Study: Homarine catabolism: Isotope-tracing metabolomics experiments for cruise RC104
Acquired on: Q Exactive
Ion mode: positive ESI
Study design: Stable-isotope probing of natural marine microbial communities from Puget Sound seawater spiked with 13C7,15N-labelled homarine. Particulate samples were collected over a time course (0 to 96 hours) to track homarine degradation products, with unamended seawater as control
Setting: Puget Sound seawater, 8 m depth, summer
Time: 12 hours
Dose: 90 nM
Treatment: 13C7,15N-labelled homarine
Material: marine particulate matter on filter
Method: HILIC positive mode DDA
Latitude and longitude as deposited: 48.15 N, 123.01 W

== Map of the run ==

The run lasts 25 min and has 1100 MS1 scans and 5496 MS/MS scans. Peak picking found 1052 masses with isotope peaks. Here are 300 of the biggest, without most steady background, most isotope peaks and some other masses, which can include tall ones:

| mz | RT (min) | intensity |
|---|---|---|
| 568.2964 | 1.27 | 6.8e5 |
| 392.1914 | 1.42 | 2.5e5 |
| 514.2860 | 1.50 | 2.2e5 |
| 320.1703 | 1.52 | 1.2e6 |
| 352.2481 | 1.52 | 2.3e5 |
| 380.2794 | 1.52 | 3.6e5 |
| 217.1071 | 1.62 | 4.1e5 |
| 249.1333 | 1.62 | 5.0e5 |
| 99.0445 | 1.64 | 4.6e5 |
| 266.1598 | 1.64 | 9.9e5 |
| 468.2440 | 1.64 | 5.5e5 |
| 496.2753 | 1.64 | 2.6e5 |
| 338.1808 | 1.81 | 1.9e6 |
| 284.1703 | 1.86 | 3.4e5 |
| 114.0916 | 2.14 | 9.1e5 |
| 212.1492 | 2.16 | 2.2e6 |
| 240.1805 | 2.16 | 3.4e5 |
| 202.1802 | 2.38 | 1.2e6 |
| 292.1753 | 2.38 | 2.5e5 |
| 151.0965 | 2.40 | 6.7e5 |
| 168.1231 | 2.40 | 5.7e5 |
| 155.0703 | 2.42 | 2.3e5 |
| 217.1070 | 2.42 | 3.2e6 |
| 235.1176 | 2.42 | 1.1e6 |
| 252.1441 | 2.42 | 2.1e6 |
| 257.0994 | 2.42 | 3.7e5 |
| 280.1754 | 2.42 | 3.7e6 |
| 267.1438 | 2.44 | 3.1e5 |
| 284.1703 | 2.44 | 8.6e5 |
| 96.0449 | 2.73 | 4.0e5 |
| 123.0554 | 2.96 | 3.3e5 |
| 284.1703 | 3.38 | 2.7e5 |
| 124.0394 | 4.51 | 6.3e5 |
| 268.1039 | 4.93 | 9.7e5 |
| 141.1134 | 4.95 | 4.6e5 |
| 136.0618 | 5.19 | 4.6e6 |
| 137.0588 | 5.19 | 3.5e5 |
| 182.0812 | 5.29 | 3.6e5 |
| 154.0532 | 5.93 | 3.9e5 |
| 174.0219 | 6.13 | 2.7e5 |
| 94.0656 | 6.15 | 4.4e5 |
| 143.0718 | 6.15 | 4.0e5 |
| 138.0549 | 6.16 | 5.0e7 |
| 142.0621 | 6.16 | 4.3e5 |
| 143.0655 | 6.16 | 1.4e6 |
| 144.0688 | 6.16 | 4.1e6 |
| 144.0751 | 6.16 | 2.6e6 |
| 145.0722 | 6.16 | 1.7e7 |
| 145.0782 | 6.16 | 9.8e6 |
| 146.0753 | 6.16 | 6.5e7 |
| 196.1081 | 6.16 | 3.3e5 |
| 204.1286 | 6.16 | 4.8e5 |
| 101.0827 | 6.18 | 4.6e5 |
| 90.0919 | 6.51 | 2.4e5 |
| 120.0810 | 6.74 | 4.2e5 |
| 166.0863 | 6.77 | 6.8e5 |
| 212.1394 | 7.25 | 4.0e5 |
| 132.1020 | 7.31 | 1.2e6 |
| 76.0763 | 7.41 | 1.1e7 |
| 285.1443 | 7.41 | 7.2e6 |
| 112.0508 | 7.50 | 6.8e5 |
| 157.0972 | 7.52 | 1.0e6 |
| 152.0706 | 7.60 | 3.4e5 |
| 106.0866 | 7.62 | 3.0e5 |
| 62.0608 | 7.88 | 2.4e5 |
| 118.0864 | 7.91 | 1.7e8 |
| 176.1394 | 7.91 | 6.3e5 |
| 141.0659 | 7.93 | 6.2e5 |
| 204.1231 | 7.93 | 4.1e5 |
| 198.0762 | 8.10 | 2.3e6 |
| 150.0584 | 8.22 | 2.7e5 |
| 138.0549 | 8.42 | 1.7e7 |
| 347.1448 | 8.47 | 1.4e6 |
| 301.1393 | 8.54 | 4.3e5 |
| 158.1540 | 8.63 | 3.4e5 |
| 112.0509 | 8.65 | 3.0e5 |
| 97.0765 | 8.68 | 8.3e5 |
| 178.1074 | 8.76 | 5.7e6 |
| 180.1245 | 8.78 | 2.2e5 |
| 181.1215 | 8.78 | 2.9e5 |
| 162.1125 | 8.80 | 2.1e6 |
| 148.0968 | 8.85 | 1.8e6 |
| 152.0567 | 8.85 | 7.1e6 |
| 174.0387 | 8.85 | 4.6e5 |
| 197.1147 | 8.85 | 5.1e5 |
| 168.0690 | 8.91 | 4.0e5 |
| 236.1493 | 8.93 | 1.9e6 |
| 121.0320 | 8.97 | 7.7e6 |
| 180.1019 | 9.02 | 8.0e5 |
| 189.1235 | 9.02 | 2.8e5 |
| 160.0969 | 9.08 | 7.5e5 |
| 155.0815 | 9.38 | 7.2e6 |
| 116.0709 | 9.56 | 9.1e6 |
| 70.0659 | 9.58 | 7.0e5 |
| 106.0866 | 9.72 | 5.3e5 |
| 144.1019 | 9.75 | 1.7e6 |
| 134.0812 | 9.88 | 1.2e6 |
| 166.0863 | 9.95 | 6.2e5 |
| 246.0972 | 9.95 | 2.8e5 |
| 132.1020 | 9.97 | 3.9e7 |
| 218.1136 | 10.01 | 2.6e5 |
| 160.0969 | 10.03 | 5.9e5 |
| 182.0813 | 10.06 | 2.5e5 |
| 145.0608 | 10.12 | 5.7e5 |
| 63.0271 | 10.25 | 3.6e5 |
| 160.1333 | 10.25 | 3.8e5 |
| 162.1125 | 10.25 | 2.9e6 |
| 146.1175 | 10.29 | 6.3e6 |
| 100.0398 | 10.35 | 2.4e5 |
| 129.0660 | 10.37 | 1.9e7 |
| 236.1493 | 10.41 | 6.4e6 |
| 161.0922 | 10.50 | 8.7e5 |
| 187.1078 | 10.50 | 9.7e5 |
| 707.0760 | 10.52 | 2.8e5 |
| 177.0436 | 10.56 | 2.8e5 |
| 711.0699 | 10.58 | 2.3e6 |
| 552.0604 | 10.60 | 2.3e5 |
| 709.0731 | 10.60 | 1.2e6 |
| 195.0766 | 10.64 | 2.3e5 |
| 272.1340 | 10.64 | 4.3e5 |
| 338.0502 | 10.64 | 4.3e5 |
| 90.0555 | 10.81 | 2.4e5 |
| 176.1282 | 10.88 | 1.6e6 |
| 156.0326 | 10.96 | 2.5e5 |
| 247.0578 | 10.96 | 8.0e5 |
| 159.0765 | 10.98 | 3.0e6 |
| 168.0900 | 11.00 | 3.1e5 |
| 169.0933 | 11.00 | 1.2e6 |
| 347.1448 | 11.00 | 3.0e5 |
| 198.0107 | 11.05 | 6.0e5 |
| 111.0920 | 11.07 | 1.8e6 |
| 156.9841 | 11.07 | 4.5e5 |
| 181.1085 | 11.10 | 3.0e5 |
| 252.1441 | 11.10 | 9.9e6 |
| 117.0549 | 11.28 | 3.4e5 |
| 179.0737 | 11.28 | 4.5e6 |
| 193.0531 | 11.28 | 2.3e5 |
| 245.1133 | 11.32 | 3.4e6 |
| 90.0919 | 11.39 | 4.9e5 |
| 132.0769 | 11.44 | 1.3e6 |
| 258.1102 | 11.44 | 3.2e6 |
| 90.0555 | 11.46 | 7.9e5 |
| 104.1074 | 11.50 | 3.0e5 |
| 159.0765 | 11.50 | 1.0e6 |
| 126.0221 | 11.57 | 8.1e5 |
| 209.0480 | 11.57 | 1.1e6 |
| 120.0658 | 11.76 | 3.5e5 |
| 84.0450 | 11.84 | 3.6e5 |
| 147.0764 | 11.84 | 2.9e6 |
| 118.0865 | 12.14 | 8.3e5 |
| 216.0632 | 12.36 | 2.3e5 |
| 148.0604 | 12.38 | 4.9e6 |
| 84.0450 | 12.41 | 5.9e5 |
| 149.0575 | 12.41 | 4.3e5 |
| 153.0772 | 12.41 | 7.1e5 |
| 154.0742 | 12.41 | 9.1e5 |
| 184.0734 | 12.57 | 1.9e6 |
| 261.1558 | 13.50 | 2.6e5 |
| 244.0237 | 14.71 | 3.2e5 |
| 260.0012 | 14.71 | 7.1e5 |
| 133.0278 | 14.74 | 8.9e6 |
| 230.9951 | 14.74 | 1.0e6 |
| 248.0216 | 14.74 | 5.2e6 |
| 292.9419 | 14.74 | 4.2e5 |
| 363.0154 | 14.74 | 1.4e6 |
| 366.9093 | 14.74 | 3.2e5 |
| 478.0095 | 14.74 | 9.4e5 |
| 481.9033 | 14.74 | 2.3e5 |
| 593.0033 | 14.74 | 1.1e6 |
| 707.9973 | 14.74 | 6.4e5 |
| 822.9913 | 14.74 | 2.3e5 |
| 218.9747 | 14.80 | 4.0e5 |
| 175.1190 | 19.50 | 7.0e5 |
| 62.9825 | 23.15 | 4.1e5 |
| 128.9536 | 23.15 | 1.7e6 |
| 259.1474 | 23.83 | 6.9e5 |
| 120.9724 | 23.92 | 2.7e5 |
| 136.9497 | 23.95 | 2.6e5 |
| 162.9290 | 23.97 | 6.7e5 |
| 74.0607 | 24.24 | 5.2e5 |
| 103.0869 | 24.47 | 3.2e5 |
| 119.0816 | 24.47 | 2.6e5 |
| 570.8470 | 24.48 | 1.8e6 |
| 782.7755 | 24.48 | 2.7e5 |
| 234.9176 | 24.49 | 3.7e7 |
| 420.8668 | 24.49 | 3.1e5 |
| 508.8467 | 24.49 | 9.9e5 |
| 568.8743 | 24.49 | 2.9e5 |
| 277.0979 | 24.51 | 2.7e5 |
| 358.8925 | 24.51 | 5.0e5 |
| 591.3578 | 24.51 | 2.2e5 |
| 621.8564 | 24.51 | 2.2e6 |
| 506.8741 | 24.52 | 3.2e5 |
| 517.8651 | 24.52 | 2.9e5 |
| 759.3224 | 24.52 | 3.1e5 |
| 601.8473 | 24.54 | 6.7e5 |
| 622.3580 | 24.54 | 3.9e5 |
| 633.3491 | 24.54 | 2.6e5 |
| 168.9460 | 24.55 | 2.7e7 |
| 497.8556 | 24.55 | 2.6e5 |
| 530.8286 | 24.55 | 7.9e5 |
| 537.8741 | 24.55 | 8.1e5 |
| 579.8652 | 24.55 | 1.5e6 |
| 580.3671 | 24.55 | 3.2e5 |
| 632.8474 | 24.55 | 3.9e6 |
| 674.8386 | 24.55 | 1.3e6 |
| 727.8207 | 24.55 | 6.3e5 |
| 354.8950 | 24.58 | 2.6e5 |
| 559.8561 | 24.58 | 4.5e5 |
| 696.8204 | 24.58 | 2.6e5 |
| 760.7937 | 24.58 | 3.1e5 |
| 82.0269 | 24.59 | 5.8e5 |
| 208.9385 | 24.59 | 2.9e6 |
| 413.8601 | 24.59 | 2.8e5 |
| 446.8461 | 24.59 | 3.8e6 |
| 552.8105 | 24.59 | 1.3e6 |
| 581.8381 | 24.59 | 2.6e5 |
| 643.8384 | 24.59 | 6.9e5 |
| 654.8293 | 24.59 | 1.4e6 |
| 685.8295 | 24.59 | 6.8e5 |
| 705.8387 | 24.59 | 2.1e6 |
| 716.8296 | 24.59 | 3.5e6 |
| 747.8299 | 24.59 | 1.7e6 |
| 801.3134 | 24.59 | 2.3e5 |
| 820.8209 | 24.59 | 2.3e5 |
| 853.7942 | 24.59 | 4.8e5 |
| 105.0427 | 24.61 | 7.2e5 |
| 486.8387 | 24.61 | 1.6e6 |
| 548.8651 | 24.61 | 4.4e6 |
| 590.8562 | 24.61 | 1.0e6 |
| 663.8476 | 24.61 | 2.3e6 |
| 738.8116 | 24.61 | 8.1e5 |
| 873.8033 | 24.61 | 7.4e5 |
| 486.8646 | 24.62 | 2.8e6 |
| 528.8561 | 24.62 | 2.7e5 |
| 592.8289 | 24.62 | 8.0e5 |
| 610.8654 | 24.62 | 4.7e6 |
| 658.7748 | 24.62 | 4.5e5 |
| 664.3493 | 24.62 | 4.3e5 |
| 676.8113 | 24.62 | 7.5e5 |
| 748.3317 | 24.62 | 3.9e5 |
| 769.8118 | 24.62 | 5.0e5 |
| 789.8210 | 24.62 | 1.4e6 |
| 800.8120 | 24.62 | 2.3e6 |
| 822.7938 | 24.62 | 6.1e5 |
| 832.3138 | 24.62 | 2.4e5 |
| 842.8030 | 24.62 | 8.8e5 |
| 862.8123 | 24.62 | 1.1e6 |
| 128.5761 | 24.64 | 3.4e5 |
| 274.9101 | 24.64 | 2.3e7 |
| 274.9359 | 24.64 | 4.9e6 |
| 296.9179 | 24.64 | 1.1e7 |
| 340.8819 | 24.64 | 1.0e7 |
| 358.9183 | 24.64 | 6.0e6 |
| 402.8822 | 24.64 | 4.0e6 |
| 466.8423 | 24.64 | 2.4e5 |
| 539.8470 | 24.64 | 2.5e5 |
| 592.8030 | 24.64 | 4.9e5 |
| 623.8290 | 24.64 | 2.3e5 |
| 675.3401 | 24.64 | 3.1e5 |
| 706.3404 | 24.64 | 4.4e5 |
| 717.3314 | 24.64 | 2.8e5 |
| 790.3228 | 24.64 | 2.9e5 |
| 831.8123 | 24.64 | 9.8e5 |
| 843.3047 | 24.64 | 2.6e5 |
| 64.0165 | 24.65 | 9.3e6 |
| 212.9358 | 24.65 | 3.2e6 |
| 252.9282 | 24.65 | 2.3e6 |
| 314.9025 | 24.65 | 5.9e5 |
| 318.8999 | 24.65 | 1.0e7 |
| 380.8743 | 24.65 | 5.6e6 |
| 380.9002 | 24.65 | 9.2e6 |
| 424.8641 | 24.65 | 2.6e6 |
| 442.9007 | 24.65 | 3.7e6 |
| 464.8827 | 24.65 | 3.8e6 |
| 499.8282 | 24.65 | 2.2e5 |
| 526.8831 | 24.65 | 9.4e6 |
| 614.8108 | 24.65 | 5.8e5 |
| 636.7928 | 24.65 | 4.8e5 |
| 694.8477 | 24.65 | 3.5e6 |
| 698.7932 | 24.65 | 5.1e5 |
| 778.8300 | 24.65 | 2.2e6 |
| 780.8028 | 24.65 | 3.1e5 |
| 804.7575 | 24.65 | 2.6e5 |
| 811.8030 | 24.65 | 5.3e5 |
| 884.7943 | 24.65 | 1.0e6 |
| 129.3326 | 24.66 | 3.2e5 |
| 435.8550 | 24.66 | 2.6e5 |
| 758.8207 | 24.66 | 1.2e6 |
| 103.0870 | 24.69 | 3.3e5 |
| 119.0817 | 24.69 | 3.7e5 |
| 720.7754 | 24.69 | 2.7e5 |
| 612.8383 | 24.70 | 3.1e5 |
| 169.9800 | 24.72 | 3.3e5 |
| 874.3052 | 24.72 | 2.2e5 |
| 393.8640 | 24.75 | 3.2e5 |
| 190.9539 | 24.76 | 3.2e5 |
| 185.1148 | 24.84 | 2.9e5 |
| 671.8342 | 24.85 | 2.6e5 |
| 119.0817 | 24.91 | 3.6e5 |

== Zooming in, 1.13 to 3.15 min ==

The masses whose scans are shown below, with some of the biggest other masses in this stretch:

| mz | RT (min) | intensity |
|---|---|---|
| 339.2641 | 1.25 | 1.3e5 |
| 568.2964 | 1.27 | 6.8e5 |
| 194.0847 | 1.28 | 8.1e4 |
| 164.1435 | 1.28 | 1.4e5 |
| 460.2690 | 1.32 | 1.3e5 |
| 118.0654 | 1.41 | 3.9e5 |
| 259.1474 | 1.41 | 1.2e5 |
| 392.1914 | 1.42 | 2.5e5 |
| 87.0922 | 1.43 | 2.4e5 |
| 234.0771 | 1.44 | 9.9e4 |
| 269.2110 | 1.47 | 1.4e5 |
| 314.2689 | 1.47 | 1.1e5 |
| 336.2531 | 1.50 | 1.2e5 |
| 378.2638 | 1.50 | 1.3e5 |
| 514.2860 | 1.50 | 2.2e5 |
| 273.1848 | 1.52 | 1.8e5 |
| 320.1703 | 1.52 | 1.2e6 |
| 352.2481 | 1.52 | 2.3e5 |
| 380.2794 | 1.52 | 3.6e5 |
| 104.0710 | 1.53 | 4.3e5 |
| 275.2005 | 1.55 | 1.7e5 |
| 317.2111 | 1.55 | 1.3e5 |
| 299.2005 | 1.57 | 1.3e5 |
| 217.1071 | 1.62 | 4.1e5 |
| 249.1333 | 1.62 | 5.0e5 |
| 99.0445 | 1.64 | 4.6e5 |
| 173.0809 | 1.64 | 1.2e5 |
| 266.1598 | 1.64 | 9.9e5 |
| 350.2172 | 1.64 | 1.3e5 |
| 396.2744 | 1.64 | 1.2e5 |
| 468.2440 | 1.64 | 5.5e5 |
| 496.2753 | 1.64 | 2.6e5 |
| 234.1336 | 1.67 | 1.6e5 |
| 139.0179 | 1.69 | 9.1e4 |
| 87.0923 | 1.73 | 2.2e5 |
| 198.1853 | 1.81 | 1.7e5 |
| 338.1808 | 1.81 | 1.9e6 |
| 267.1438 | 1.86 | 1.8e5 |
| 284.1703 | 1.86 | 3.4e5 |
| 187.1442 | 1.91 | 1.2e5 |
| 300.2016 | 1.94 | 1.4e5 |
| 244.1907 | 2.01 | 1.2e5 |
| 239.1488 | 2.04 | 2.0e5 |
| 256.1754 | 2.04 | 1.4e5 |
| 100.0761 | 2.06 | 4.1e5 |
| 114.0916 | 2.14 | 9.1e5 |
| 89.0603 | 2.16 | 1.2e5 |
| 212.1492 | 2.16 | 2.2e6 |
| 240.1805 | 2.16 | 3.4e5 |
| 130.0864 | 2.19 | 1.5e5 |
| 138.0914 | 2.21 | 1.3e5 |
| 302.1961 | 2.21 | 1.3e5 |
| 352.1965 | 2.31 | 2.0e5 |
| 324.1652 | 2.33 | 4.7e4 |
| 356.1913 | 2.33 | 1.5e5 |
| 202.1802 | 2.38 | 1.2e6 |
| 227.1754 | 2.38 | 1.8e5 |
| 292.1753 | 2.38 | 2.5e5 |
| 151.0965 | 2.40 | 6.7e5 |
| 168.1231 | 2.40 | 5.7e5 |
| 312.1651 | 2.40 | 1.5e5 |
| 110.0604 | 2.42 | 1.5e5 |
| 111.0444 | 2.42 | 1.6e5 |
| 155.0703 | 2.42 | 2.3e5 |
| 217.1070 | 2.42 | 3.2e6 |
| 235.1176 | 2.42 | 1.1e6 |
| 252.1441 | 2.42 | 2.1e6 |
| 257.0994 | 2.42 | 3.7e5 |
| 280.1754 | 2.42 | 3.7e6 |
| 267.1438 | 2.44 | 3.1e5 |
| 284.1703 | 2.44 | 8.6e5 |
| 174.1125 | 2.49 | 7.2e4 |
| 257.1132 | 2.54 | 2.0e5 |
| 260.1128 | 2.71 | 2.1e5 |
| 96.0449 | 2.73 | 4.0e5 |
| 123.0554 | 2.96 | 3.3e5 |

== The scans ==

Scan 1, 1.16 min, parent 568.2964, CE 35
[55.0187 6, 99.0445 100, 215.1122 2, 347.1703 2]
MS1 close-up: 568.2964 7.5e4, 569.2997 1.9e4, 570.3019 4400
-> C25H46NO13+; most likely C25H42O13 as [M+NH4]+. No structure assigned. Confidence 0.86.
Assigned peaks: 55.0187: C3H3O+ | 99.0445: C5H7O2+

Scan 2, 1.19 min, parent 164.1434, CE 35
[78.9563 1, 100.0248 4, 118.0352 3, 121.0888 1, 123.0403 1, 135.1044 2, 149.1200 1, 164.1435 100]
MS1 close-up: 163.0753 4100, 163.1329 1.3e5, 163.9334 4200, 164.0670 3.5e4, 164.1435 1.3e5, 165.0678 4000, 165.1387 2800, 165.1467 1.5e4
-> Tentative composition C11H18N+.

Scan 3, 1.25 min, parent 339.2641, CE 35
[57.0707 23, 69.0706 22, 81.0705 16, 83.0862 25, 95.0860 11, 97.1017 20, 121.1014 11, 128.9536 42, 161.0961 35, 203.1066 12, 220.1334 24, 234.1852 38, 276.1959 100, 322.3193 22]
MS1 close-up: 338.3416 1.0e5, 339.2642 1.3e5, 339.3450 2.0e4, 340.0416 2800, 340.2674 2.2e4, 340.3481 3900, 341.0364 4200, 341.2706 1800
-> By mass alone: 121.1014 C9H13+, 97.1017 C7H13+, 95.0860 C7H11+, 83.0862 C6H11+, 81.0705 C6H9+.

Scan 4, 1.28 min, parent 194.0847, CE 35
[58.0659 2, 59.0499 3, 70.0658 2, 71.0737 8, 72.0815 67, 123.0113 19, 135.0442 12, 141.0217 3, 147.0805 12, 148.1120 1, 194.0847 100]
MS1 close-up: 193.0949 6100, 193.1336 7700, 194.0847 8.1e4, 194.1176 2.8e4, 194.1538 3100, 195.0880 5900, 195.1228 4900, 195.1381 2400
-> Tentative composition C7H16NO3S+. Confidence 0.77.
Assigned peaks: 59.0499: C3H7O+ | 72.0815: C4H10N+ | 123.0113: C3H7O3S+ | 194.0847: C7H16NO3S+ precursor

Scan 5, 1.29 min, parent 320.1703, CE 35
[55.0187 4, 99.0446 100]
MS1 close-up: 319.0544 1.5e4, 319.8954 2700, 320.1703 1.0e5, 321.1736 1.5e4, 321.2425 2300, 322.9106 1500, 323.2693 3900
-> Likely Tetraethylene glycol diacrylate, C=CC(=O)OCCOCCOCCOCCOC(=O)C=C (C14H22O7, [M+NH4]+). Confidence 0.74.
Assigned peaks: 55.0187: C3H3O+ | 99.0446: C5H7O2+ from *CCOC(=O)C=C
Possible structures for C14H22O7 [M+NH4]+ (probability): Tetraethylene glycol diacrylate, C=CC(=O)OCCOCCOCCOCCOC(=O)C=C, p=0.74 | something else, p=0.26

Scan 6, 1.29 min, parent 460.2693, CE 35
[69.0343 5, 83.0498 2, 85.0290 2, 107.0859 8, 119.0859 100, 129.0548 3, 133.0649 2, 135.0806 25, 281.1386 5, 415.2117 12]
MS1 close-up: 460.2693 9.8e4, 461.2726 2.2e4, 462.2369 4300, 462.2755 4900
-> Tentative composition C26H38NO6+. This scan alone may not settle the call. Confidence 0.80.
Assigned peaks: 69.0343: C4H5O+ | 107.0859: C8H11+ | 119.0859: C9H11+ | 135.0806: C9H11O+ | 281.1386: C15H21O5+ | 415.2117: C24H31O6+

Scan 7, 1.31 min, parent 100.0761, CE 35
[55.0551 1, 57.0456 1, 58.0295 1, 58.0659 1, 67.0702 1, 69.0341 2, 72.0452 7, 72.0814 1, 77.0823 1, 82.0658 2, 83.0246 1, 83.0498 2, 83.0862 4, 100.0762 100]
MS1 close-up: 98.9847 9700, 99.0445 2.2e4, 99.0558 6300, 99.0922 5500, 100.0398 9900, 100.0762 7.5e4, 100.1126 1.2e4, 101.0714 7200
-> C5H10NO+; most likely C5H9NO as [M+H]+. No structure assigned. Confidence 0.86.
Assigned peaks: 55.0551: C4H7+ | 58.0295: C2H4NO+ | 58.0659: C3H8N+ | 69.0341: C4H5O+ | 72.0452: C3H6NO+ | 72.0814: C4H10N+ | 82.0658: C5H8N+ | 83.0498: C5H7O+ | 100.0762: C5H10NO+ precursor
Possible structures for C5H9NO [M+H]+ (probability): Butyl isocyanate, CCCCN=C=O, p=0.16 | 4-ethylazetidin-2-one, CCC1CC(=O)N1, p=0.07 | something else, p=0.77

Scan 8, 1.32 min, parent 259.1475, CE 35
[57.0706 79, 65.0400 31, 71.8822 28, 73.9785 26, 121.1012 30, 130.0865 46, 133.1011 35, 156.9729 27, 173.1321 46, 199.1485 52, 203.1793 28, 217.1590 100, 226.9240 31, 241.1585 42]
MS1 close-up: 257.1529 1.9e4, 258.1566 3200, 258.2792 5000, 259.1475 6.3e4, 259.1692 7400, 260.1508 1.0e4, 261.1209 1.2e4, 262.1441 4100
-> By mass alone: 130.0865 C6H12NO2+, 121.1012 C9H13+.

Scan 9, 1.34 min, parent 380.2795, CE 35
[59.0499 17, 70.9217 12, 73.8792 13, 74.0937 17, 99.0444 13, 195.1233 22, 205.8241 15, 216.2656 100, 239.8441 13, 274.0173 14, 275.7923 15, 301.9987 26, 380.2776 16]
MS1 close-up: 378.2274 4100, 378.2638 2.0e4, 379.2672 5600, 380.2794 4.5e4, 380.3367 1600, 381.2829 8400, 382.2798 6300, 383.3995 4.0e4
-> Tentative composition C22H38NO4+.

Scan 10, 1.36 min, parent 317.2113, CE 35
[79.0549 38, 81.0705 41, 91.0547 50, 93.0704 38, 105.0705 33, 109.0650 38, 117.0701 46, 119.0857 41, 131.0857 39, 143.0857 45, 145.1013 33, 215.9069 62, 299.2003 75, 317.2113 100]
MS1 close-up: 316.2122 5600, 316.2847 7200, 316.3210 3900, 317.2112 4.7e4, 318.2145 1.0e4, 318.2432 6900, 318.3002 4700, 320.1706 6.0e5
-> The ion is C20H29O3+. Confidence 1.00.
Assigned peaks: 79.0549: C6H7+ | 81.0705: C6H9+ | 91.0547: C7H7+ | 93.0704: C7H9+ | 105.0705: C8H9+ | 109.0650: C7H9O+ | 117.0701: C9H9+ | 119.0857: C9H11+ | 131.0857: C10H11+ | 143.0857: C11H11+ | 145.1013: C11H13+ | 317.2113: C20H29O3+ precursor

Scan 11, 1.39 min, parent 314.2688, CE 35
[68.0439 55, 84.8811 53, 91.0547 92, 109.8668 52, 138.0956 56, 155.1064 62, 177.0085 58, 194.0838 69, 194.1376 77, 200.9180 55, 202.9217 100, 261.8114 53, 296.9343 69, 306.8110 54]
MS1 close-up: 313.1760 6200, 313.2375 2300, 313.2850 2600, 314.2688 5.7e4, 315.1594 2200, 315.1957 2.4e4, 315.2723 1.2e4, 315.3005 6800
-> Tentative composition C18H36NO3+. Some main peaks are unassigned, so the spectrum may be mixed.

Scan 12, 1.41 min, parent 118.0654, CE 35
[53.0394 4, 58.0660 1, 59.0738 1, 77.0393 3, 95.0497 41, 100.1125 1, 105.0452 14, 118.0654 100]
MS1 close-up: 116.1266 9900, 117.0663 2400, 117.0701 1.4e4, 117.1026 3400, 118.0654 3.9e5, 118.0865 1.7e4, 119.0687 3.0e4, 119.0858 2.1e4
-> Tentative composition C8H8N+.

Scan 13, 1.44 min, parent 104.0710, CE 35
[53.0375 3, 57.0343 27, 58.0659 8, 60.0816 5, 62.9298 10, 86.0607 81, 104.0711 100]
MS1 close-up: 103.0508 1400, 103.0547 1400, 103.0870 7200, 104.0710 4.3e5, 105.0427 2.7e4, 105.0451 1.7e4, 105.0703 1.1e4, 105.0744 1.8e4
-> Likely 3-aminoisobutanoic acid, CC(CN)C(=O)O (C4H9NO2, [M+H]+). Confidence 0.79.
Assigned peaks: 57.0343: C3H5O+ | 58.0659: C3H8N+ | 60.0816: C3H10N+ | 86.0607: C4H8NO+ | 104.0711: C4H10NO2+ precursor
Possible structures for C4H9NO2 [M+H]+ (probability): 3-aminoisobutanoic acid, CC(CN)C(=O)O, p=0.79 | something else, p=0.21

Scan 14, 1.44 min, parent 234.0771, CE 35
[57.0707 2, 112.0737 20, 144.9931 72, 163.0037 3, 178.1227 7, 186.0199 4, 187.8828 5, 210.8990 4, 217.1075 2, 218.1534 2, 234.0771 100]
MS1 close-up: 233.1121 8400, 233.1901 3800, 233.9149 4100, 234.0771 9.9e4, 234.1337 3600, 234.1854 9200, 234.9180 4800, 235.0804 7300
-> Tentatively C[N+](C)(CCO)CCCS(=O)(=O)[O-] (C7H17NO4S, [M+Na]+). Confidence 0.54. Class: Organic sulfonic acids and derivatives.
Assigned peaks: 112.0737: C4H11NNaO+ | 144.9931: C3H6NaO3S+ | 163.0037: C3H8NaO4S+ | 234.0771: C7H17NNaO4S+ precursor
Possible structures for C7H17NO4S [M+Na]+ (probability): C[N+](C)(CCO)CCCS(=O)(=O)[O-], p=0.54 | something else, p=0.46

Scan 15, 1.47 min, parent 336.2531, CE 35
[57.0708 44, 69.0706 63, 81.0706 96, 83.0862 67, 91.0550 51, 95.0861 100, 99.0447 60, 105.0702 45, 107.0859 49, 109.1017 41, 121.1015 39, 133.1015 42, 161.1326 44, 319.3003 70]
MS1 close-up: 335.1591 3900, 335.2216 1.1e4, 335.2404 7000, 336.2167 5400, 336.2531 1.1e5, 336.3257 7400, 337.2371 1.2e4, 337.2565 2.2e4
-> The ion is C20H34NO3+. Confidence 0.98.
Assigned peaks: 57.0708: C4H9+ | 69.0706: C5H9+ | 81.0706: C6H9+ | 83.0862: C6H11+ | 91.0550: C7H7+ | 95.0861: C7H11+ | 99.0447: C5H7O2+ | 105.0702: C8H9+ | 107.0859: C8H11+ | 109.1017: C8H13+ | 121.1015: C9H13+ | 133.1015: C10H13+ | 161.1326: C12H17+

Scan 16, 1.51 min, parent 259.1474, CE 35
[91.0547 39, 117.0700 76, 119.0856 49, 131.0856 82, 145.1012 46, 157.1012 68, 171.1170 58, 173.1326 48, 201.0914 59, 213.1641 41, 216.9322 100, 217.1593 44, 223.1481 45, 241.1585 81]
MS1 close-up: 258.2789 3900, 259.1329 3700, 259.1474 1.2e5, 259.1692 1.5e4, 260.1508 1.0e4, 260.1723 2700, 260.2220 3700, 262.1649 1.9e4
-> By mass alone: 171.1170 C13H15+, 145.1012 C11H13+, 131.0856 C10H11+, 119.0856 C9H11+, 117.0700 C9H9+, 91.0547 C7H7+.

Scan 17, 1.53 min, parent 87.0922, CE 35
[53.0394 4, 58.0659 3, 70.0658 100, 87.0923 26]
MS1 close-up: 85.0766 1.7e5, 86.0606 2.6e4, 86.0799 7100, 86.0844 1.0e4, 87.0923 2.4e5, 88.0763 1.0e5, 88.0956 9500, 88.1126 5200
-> C4H11N2+; most likely C4H10N2 as [M+H]+. No structure assigned. Confidence 0.87.
Assigned peaks: 70.0658: C4H8N+ | 87.0923: C4H11N2+ precursor

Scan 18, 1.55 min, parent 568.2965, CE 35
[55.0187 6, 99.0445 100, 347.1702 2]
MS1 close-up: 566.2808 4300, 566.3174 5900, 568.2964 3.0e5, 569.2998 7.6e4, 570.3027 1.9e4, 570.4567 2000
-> C25H46NO13+; most likely C25H42O13 as [M+NH4]+. No structure assigned. Confidence 0.86.
Assigned peaks: 55.0187: C3H3O+ | 99.0445: C5H7O2+

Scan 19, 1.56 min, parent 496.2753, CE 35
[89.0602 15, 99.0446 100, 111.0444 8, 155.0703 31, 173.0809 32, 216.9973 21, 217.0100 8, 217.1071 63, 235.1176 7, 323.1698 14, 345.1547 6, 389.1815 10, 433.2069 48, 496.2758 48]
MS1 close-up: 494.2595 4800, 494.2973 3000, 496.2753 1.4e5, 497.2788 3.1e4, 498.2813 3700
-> Tentative composition C22H42NO11+. Confidence 0.53.
Assigned peaks: 89.0602: C4H9O2+ | 99.0446: C5H7O2+ | 111.0444: C6H7O2+ | 155.0703: C8H11O3+ | 173.0809: C8H13O4+ | 217.1071: C10H17O5+ | 235.1176: C10H19O6+ | 433.2069: C20H33O10+ | 496.2758: C22H42NO11+ precursor

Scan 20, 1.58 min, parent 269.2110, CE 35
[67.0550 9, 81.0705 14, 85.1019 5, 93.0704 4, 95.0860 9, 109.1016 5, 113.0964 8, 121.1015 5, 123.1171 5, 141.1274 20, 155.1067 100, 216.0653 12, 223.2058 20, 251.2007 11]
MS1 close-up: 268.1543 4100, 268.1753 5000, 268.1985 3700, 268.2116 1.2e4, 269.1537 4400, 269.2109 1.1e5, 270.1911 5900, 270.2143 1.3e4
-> The ion is C16H29O3+. Confidence 0.99.
Assigned peaks: 67.0550: C5H7+ | 81.0705: C6H9+ | 85.1019: C6H13+ | 93.0704: C7H9+ | 95.0860: C7H11+ | 109.1016: C8H13+ | 113.0964: C7H13O+ | 121.1015: C9H13+ | 123.1171: C9H15+ | 141.1274: C9H17O+ | 155.1067: C9H15O2+ | 223.2058: C15H27O+ | 251.2007: C16H27O2+

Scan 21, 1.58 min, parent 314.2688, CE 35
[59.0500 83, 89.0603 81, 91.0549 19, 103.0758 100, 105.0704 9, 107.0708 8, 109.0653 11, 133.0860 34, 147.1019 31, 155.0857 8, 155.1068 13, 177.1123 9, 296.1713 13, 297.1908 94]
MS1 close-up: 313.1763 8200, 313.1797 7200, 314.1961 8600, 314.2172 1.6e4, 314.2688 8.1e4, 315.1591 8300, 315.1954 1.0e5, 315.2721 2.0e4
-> The ion is C18H36NO3+. Confidence 1.00.
Assigned peaks: 59.0500: C3H7O+ | 91.0549: C7H7+ | 103.0758: C5H11O2+ | 105.0704: C8H9+ | 107.0708: C4H11O3+ | 109.0653: C7H9O+ | 147.1019: C7H15O3+ | 155.1068: C9H15O2+

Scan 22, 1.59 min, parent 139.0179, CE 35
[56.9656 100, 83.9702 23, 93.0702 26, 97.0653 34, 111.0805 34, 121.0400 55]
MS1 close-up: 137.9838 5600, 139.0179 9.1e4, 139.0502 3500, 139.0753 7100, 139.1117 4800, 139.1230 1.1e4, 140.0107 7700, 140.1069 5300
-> Not annotated.

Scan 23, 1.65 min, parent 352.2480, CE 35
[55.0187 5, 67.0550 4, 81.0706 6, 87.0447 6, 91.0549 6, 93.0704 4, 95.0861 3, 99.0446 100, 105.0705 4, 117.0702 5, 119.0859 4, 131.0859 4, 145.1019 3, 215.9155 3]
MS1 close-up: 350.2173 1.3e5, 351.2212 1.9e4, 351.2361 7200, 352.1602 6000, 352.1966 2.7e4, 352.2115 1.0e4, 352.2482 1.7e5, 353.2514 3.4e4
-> The ion is C20H34NO4+. Confidence 1.00.
Assigned peaks: 55.0187: C3H3O+ | 81.0706: C6H9+ | 87.0447: C4H7O2+ | 91.0549: C7H7+ | 99.0446: C5H7O2+ | 105.0705: C8H9+ | 117.0702: C9H9+ | 131.0859: C10H11+

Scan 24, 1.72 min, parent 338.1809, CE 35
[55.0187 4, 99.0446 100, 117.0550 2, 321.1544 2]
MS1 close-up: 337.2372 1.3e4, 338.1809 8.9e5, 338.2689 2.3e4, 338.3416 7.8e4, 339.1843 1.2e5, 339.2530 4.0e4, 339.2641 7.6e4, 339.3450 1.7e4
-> Tentatively C=CC(=O)OCCOCCOCCOCCOCCC(=O)O (C14H24O8, [M+NH4]+). Confidence 0.67.
Assigned peaks: 99.0446: C5H7O2+
Possible structures for C14H24O8 [M+NH4]+ (probability): C=CC(=O)OCCOCCOCCOCCOCCC(=O)O, p=0.67 | C=C1C(=O)OCCOCCOCCOCCOCCOC1O (in silico), p=0.03 | something else, p=0.30

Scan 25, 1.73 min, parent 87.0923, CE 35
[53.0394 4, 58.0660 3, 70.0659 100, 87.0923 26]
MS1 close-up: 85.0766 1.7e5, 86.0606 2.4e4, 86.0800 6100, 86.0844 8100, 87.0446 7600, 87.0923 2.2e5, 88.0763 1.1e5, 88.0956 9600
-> C4H11N2+; most likely C4H10N2 as [M+H]+. No structure assigned. Confidence 0.85.
Assigned peaks: 70.0659: C4H8N+ | 87.0923: C4H11N2+ precursor
Possible structures for C4H10N2 [M+H]+ (probability): 2-methylprop-1-ene-1,1-diamine, CC(C)=C(N)N, p=0.11 | 1-imino-2-methylpropan-2-amine, CC(C)(N)C=N, p=0.04 | but-3-ene-1,1-diamine, C=CCC(N)N, p=0.04 | 2-(methylideneamino)propan-2-amine, C=NC(C)(C)N, p=0.04 | pyrrolidin-3-amine, NC1CCNC1, p=0.03 | something else, p=0.74

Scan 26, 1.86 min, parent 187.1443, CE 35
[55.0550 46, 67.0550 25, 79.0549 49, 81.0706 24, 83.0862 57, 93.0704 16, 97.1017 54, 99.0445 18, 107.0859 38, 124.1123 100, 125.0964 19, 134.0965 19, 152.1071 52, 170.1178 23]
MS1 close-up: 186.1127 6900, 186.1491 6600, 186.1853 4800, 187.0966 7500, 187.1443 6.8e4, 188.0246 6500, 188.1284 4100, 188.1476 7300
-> The ion is C9H19N2O2+. Confidence 1.00.
Assigned peaks: 55.0550: C4H7+ | 67.0550: C5H7+ | 79.0549: C6H7+ | 81.0706: C6H9+ | 83.0862: C6H11+ | 93.0704: C7H9+ | 97.1017: C7H13+ | 99.0445: C5H7O2+ | 107.0859: C8H11+ | 124.1123: C8H14N+ | 125.0964: C8H13O+ | 134.0965: C9H12N+ | 152.1071: C9H14NO+ | 170.1178: C9H16NO2+

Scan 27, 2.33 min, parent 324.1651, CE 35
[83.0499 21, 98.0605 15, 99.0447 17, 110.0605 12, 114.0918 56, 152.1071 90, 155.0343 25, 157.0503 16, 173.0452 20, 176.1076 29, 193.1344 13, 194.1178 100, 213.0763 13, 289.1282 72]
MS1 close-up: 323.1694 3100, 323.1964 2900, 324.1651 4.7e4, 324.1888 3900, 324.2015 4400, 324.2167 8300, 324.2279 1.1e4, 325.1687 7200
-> Tentative composition C13H26NO8+. This ion alone may not settle the call. Confidence 0.81.
Assigned peaks: 83.0499: C5H7O+ | 98.0605: C5H8NO+ | 99.0447: C5H7O2+ | 110.0605: C6H8NO+ | 114.0918: C6H12NO+ | 152.1071: C9H14NO+ | 155.0343: C7H7O4+ | 157.0503: C7H9O4+ | 173.0452: C7H9O5+ | 176.1076: C11H14NO+ | 194.1178: C11H16NO2+ | 213.0763: C10H13O5+ | 289.1282: C13H21O7+

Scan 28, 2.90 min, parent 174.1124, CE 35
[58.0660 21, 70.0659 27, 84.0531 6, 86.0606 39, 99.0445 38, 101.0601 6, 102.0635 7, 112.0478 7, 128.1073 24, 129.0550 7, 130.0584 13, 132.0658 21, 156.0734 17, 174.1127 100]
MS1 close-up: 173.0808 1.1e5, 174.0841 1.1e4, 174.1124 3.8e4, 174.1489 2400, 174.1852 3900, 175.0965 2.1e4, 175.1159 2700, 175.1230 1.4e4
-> The ion is C8H16NO3+. Confidence 0.99.
Assigned peaks: 58.0660: C3H8N+ | 70.0659: C4H8N+ | 86.0606: C4H8NO+ | 99.0445: C5H7O2+ | 101.0601: C5H9O2+ | 128.1073: C7H14NO+ | 129.0550: C6H9O3+ | 132.0658: C5H10NO3+ | 174.1127: C8H16NO3+ precursor

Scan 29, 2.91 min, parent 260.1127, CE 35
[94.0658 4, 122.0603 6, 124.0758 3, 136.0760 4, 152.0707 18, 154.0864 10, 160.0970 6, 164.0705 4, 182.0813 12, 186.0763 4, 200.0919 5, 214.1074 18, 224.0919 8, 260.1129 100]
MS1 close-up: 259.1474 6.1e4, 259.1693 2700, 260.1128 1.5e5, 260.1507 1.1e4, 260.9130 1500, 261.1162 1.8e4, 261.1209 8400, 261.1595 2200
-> C11H18NO6+; most likely C11H17NO6 as [M+H]+. No structure assigned. Confidence 0.97.
Assigned peaks: 94.0658: C6H8N+ | 122.0603: C7H8NO+ | 124.0758: C7H10NO+ | 136.0760: C8H10NO+ | 152.0707: C8H10NO2+ | 154.0864: C8H12NO2+ | 160.0970: C7H14NO3+ | 164.0705: C9H10NO2+ | 182.0813: C9H12NO3+ | 186.0763: C8H12NO4+ | 200.0919: C9H14NO4+ | 214.1074: C10H16NO4+ | 224.0919: C11H14NO4+ | 260.1129: C11H18NO6+ precursor

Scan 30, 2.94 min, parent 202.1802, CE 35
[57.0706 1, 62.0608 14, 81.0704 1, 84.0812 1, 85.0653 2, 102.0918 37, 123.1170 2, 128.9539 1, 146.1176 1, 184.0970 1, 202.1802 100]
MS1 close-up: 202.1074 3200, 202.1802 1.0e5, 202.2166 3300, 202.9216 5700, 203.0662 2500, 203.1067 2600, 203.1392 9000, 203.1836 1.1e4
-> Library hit: 4-Hydroxy-1-(2-hydroxyethyl)-2,2,6,6-tetramethylpiperidine; C11H23NO2; [M+H]+; CC1(C)CC(O)CC(C)(C)N1CCO.
Assigned peaks: 62.0608: C2H8NO+ | 81.0704: C6H9+ | 84.0812: C5H10N+ tetrahydropyridinium (piperidine type) | 85.0653: C5H9O+ | 102.0918: C5H12NO+ | 123.1170: C9H15+ | 146.1176: C7H16NO2+ | 202.1802: C11H24NO2+ precursor

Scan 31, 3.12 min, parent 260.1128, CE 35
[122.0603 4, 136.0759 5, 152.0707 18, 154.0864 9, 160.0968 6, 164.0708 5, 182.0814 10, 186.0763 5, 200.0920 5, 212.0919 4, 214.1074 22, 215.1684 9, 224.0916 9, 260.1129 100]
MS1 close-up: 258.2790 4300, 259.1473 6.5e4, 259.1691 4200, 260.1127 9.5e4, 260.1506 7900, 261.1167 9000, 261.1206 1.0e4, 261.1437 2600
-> C11H18NO6+; most likely C11H17NO6 as [M+H]+. No structure assigned. Confidence 0.96.
Assigned peaks: 122.0603: C7H8NO+ | 136.0759: C8H10NO+ | 152.0707: C8H10NO2+ | 154.0864: C8H12NO2+ | 160.0968: C7H14NO3+ | 164.0708: C9H10NO2+ | 182.0814: C9H12NO3+ | 186.0763: C8H12NO4+ | 200.0920: C9H14NO4+ | 212.0919: C10H14NO4+ | 214.1074: C10H16NO4+ | 224.0916: C11H14NO4+ | 260.1129: C11H18NO6+ precursor

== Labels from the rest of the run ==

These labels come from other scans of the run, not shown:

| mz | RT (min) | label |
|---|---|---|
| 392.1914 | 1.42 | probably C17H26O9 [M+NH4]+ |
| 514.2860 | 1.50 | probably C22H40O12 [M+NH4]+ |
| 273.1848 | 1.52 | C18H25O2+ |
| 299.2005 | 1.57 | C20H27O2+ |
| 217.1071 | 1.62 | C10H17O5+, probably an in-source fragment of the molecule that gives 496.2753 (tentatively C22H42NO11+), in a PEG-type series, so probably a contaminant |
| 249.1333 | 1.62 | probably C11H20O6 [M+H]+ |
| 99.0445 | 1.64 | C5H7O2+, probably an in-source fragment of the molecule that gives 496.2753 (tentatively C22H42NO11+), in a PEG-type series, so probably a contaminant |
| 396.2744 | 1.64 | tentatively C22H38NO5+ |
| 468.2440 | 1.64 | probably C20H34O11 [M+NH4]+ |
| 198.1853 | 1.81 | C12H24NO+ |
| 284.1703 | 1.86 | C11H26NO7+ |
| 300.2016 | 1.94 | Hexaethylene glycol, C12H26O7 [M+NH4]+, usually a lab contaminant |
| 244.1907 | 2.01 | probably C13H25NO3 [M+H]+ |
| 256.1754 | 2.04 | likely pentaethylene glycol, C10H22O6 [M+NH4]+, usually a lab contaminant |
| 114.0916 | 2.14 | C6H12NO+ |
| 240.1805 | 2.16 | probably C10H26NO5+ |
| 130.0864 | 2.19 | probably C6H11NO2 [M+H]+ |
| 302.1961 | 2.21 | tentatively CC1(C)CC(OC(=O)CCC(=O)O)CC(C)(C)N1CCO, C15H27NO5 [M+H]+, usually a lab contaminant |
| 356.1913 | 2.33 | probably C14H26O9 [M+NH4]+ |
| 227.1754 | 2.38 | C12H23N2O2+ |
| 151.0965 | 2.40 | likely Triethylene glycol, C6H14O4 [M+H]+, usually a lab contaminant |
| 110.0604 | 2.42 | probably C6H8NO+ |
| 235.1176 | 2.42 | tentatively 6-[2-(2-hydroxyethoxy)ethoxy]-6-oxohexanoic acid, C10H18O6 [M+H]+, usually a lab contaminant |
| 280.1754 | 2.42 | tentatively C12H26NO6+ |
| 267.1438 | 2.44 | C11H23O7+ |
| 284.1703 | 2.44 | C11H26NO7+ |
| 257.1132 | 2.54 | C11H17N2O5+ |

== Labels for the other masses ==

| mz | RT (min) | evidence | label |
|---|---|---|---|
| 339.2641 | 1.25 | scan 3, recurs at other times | unknown (perhaps background, or a peak's tail) |
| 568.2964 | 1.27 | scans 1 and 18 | probably C25H42O13 [M+NH4]+ |
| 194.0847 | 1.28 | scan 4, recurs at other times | tentatively C7H16NO3S+ (perhaps background, or a peak's tail) |
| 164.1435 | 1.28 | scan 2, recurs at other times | tentatively C11H18N+ (perhaps background, or a peak's tail) |
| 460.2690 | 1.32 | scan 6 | tentatively C26H38NO6+ |
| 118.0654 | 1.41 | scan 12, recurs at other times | tentatively C8H8N+ (perhaps background, or a peak's tail) |
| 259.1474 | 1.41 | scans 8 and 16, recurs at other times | unknown (perhaps background, or a peak's tail) |
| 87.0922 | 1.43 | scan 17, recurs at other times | probably C4H10N2 [M+H]+ (perhaps background, or a peak's tail) |
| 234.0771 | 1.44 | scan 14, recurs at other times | tentatively C[N+](C)(CCO)CCCS(=O)(=O)[O-], C7H17NO4S [M+Na]+, usually a lab contaminant (perhaps background, or a peak's tail) |
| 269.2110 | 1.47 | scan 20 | C16H29O3+ |
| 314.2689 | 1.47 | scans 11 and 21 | tentatively C18H36NO3+ (the spectrum may be mixed) |
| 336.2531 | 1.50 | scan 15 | C20H34NO3+ |
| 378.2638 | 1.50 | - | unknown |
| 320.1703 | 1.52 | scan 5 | likely Tetraethylene glycol diacrylate, C14H22O7 [M+NH4]+, usually a lab contaminant |
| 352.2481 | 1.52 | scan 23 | C20H34NO4+ |
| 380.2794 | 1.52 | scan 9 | tentatively C22H38NO4+ |
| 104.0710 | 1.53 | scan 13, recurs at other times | likely 3-aminoisobutanoic acid, C4H9NO2 [M+H]+ (perhaps background, or a peak's tail) |
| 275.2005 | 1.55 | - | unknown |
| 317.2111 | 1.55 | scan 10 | C20H29O3+ |
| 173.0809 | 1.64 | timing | probably an in-source fragment of the molecule that gives 496.2753 (tentatively C22H42NO11+), in a PEG-type series, so probably a contaminant |
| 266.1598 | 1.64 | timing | probably [M+NH4]+ of the molecule that gives 249.1333 (C11H20O6) |
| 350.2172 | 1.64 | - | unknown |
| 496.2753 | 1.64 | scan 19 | tentatively C22H42NO11+, in a PEG-type series, so probably a contaminant |
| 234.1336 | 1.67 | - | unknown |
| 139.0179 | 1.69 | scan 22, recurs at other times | unknown (perhaps background, or a peak's tail) |
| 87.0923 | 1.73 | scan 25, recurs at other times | probably C4H10N2 [M+H]+ (perhaps background, or a peak's tail) |
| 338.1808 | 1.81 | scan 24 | tentatively C=CC(=O)OCCOCCOCCOCCOCCC(=O)O, C14H24O8 [M+NH4]+, usually a lab contaminant |
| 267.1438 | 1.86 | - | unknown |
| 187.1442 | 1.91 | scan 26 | C9H19N2O2+ |
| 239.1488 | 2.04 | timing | probably [M+H]+ of the molecule that gives 256.1754 (likely pentaethylene glycol), usually a lab contaminant |
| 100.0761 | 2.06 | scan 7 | probably C5H9NO [M+H]+ |
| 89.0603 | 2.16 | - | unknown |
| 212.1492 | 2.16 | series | probably a PEG-type polymer or detergent, one of a series 44.026 Da apart in neutral mass |
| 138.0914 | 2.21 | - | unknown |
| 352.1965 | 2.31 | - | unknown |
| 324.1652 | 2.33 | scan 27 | tentatively C13H26NO8+ |
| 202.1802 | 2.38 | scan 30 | putatively 4-Hydroxy-1-(2-hydroxyethyl)-2,2,6,6-tetramethylpiperidine, C11H23NO2 [M+H]+, usually a lab contaminant |
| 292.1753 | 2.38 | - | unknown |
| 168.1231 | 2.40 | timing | probably [M+NH4]+ of the molecule that gives 151.0965 (likely Triethylene glycol), usually a lab contaminant |
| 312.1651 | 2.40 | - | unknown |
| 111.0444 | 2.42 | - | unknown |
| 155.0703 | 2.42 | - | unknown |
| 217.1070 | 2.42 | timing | probably [M+H-H2O]+ of the molecule that gives 235.1176 (C10H18O6), usually a lab contaminant |
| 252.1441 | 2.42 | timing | probably [M+NH4]+ of the molecule that gives 235.1176 (C10H18O6), usually a lab contaminant |
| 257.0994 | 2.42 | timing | probably [M+Na]+ of the molecule that gives 235.1176 (C10H18O6), usually a lab contaminant |
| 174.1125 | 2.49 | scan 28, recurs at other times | C8H16NO3+ (perhaps background, or a peak's tail) |
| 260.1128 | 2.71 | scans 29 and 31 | probably C11H17NO6 [M+H]+ |
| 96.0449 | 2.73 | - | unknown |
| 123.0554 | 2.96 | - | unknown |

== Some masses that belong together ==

- At 1.62 min, 2 masses probably come from one molecule, C11H20O6: 249.1333 [M+H]+ and 266.1598 [M+NH4]+.
- At 2.04 min, 2 masses probably come from one molecule, likely pentaethylene glycol (C10H22O6), usually a lab contaminant: 256.1754 [M+NH4]+ and 239.1488 [M+H]+.
- At 2.40 min, 2 masses probably come from one molecule, likely Triethylene glycol (C6H14O4), usually a lab contaminant: 151.0965 [M+H]+ and 168.1231 [M+NH4]+.
- At 2.42 min, 4 masses probably come from one molecule, tentatively 6-[2-(2-hydroxyethoxy)ethoxy]-6-oxohexanoic acid (C10H18O6), usually a lab contaminant: 235.1176 [M+H]+, 257.0994 [M+Na]+, 252.1441 [M+NH4]+ and 217.1070 [M+H-H2O]+.